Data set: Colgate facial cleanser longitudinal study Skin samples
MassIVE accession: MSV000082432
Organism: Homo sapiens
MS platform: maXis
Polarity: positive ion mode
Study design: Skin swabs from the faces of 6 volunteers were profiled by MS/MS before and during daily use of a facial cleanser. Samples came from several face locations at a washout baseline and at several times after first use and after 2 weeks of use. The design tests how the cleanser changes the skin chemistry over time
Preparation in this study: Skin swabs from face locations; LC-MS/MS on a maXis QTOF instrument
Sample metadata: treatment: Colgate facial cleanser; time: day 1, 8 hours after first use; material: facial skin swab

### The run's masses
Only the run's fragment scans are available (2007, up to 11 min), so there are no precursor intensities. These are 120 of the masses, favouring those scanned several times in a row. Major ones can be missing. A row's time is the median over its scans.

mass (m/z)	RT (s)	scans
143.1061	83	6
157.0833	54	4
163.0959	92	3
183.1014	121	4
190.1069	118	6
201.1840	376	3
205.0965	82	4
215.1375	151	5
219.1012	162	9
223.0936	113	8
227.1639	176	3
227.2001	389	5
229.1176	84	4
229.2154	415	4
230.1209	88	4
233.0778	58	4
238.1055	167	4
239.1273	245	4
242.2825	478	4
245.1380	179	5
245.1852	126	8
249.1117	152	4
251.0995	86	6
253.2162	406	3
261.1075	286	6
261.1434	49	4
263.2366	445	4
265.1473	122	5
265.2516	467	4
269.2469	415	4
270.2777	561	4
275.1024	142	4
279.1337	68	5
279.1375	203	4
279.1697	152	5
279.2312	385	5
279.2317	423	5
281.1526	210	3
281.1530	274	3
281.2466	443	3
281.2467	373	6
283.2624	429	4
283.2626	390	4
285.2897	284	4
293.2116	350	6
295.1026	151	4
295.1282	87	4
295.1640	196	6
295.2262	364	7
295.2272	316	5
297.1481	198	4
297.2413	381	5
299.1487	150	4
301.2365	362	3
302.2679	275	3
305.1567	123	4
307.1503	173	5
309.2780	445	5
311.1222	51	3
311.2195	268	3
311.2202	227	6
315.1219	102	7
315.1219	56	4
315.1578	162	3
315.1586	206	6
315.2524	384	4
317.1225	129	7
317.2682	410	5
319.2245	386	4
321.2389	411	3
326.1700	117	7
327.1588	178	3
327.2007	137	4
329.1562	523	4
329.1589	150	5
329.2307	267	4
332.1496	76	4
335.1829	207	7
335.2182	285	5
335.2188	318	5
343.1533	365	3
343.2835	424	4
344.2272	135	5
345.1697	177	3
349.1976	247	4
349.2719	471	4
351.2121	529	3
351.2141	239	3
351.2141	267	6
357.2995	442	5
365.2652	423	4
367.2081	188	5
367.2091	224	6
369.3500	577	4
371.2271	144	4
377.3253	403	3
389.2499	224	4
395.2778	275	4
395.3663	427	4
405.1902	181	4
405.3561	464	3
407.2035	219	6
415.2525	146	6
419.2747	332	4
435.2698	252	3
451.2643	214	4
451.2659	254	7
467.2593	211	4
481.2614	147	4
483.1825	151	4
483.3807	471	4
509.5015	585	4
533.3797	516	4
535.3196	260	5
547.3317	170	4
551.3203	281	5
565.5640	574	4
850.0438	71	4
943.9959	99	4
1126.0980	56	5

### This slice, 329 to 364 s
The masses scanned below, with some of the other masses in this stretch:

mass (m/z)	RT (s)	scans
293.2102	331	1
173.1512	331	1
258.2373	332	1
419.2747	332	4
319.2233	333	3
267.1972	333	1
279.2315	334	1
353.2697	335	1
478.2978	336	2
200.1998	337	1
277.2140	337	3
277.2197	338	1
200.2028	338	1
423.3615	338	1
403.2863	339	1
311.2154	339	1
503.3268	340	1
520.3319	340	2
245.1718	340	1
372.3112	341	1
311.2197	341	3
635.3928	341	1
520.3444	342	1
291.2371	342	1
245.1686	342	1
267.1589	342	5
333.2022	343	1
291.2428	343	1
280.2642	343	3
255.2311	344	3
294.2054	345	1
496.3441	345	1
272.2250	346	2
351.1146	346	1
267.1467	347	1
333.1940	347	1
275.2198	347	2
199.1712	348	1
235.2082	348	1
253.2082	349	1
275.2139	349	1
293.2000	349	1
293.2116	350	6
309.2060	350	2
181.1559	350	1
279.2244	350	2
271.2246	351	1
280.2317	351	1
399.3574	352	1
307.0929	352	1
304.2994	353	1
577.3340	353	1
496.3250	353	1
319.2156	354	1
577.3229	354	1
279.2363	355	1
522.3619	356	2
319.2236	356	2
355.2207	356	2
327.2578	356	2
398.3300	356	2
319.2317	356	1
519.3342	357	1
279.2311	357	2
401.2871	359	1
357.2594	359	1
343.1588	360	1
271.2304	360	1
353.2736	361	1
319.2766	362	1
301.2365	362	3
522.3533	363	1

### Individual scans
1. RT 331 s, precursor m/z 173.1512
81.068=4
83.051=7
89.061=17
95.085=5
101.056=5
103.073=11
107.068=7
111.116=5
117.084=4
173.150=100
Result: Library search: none. No confident formula. Small ions: 111.116 C8H15+.

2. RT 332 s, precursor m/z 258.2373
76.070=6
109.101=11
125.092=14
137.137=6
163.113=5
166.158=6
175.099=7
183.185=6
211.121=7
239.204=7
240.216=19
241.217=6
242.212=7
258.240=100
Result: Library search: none. No confident formula.

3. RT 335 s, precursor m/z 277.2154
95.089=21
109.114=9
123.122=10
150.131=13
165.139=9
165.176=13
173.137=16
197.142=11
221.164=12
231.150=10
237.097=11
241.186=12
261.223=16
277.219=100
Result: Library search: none. No confident formula.

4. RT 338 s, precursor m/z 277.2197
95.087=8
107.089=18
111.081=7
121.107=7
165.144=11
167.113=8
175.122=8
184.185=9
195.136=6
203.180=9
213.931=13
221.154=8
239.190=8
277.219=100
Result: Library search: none. No confident formula. Small ions: 95.087 C7H11+.

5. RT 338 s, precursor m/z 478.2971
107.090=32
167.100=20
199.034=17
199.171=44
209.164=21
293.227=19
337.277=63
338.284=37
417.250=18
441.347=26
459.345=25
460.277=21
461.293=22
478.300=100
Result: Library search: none. No confident formula. Losses from the precursor: C2H8NO4P to 337.277.

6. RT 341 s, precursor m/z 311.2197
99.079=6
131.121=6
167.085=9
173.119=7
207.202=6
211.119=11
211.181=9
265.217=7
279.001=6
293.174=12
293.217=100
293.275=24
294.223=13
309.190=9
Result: Ion formula C18H31O4+; adduct and structure open. A better scan would help confirm this. Much of the strong signal is not assigned to this ion.

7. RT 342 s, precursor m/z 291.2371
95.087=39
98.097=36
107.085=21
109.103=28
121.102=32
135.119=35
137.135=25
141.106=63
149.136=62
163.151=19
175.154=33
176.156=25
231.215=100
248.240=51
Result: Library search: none. No confident formula. Losses from the precursor: C2H4O2 to 231.215.

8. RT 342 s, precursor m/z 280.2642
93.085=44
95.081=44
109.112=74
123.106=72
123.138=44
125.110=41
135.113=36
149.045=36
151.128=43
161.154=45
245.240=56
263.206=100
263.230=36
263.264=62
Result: Best ion formula, uncertain: C18H34NO+. A better scan would help confirm this. Much of the strong signal is not assigned to this ion.

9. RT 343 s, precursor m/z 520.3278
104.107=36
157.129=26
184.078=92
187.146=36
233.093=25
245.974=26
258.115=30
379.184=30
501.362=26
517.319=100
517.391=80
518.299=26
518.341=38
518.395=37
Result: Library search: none. No confident formula. Small ions: 104.107 C5H14NO+. Often a marker: 104.107 (choline); isomers are possible.

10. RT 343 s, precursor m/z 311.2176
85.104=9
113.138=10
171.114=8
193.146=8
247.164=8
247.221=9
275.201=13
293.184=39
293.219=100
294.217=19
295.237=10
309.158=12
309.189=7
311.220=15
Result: Best ion formula, uncertain: C16H32NaO4+. A better scan would help confirm this. Much of the strong signal is not assigned to this ion.

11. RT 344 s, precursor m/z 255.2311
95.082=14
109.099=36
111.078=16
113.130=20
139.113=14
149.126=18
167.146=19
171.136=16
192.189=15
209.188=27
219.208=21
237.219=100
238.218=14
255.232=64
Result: Ion formula C16H31O2+; adduct and structure open. A better scan would help confirm this.

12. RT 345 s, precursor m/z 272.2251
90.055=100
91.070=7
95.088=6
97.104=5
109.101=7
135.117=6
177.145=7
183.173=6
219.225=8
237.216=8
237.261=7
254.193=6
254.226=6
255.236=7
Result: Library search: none. No confident formula.

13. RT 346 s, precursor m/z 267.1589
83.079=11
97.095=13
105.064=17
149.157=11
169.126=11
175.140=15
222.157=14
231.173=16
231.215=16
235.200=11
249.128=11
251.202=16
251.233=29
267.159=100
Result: Best ion formula, uncertain: C15H23O4+. A better scan would help confirm this.

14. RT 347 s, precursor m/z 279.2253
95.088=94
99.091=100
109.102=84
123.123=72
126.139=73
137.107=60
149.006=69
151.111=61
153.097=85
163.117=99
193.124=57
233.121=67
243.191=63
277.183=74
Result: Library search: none. No confident formula.

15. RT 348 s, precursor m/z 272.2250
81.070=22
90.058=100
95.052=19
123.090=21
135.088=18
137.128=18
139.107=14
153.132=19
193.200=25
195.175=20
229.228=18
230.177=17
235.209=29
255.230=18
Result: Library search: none. No confident formula. Losses from the precursor: C3H6 to 230.177.

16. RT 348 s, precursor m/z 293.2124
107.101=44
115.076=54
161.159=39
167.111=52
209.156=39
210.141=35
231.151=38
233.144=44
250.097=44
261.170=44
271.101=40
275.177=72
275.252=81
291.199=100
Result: Ion formula C18H29O3+; adduct and structure open. A better scan would help confirm this.

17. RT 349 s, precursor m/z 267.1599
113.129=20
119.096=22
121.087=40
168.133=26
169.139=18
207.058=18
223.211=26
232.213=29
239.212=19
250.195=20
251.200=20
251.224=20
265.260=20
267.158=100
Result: Best ion formula, uncertain: C15H23O4+. A better scan would help confirm this.

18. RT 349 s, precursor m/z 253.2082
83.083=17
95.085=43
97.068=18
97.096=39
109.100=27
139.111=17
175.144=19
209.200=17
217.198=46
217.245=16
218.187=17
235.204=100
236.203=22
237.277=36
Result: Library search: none. No confident formula.

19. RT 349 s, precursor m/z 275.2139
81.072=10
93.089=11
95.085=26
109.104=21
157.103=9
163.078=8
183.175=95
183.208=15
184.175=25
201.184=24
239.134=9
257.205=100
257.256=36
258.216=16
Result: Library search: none. No confident formula.

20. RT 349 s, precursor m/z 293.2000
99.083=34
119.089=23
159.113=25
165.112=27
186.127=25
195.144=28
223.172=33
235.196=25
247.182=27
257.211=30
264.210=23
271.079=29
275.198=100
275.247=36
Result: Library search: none. No confident formula.

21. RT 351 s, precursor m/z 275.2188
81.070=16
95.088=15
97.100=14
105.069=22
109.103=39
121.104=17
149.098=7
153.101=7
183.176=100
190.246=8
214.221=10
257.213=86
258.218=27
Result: Ion formula C15H31O4+; adduct and structure open. A better scan would help confirm this.

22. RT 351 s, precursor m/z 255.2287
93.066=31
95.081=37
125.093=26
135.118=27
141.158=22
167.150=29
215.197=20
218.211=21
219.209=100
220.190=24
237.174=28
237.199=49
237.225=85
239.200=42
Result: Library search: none. No confident formula. Losses from the precursor: H2O + NH3 to 220.190, 2 H2O to 219.209.

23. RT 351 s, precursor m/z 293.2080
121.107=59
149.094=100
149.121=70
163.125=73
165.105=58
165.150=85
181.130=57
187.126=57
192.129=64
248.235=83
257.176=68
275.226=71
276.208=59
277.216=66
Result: Ion formula C18H29O3+; adduct and structure open. A better scan would help confirm this. Much of the strong signal is not assigned to this ion.

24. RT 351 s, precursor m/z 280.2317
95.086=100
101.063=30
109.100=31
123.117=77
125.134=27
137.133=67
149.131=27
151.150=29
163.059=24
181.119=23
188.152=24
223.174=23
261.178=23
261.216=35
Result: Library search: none. No confident formula.

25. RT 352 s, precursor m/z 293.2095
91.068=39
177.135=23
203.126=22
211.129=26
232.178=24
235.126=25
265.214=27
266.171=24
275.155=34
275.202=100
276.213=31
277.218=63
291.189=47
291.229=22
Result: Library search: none. No confident formula. Losses from the precursor: CO to 265.214.

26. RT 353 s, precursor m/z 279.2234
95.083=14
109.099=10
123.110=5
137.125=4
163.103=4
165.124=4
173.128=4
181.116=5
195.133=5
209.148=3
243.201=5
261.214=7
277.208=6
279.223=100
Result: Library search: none. No confident formula. Losses from the precursor: H2O to 261.214, 2 H2O to 243.201.

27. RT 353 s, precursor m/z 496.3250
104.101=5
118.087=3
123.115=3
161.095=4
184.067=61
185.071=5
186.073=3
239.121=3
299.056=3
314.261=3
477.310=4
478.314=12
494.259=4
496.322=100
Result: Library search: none. No confident formula. Losses from the precursor: H2O to 478.314. Small ions: 118.087 C5H12NO2+.

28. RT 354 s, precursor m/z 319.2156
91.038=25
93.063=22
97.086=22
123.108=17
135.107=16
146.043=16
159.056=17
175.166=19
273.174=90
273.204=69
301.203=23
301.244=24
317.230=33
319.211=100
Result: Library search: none. No confident formula. Losses from the precursor: C2H6O to 273.174. Small ions: 91.038 C3H7O3+.

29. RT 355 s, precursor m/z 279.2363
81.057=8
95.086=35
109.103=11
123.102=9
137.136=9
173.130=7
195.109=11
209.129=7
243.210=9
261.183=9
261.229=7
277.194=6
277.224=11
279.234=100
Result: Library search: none. No confident formula.

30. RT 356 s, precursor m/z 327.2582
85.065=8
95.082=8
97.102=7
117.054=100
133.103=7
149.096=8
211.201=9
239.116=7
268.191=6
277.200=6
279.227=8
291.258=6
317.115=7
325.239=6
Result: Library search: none. No confident formula. Small ions: 117.054 C5H9O3+, 97.102 C7H13+, 85.065 C5H9O+.

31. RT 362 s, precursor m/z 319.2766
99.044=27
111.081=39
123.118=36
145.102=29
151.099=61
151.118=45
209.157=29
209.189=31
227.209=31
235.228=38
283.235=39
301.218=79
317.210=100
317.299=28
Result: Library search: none. No confident formula. Small ions: 111.081 C7H11O+.

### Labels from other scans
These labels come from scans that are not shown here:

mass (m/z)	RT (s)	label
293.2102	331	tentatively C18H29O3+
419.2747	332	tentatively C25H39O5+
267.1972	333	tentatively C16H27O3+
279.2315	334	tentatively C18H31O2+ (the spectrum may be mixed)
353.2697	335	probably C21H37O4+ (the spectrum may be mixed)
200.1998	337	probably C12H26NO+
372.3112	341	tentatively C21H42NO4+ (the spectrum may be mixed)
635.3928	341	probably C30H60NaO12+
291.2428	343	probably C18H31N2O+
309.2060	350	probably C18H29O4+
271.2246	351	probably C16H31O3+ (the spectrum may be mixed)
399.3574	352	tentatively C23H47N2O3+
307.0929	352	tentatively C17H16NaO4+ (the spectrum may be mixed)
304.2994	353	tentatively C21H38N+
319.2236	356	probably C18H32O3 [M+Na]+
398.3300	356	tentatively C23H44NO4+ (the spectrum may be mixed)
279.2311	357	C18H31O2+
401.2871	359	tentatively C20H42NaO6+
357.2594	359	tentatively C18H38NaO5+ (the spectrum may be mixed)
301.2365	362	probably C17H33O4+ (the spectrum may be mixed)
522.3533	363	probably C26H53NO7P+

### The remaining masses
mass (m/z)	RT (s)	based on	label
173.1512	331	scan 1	unknown
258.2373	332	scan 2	unknown
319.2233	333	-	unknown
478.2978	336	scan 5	unknown
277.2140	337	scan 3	unknown
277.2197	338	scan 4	unknown
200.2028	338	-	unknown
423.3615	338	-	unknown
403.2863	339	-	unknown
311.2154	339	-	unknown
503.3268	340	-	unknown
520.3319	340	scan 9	unknown
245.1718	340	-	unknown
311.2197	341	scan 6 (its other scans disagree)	probably C18H31O4+ (the spectrum may be mixed)
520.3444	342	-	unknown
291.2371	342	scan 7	unknown
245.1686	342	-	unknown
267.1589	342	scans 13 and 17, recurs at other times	tentatively C15H23O4+ (perhaps background, or a peak's tail)
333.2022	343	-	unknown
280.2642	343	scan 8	tentatively C18H34NO+ (the spectrum may be mixed)
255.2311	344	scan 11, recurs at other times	probably C16H31O2+ (perhaps background, or a peak's tail)
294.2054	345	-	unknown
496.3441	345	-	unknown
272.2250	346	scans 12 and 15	unknown
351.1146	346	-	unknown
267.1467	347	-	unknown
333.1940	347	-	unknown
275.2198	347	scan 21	probably C15H31O4+
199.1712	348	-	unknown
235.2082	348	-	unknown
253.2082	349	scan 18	unknown
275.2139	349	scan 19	unknown
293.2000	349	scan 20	unknown
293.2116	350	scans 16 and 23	probably C18H29O3+
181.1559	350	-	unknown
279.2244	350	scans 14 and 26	unknown
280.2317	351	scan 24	unknown
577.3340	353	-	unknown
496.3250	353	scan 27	unknown
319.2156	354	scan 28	unknown
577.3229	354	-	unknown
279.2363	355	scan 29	unknown
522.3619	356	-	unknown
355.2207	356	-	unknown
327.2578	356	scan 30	unknown
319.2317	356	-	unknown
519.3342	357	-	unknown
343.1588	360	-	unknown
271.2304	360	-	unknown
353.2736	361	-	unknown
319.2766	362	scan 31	unknown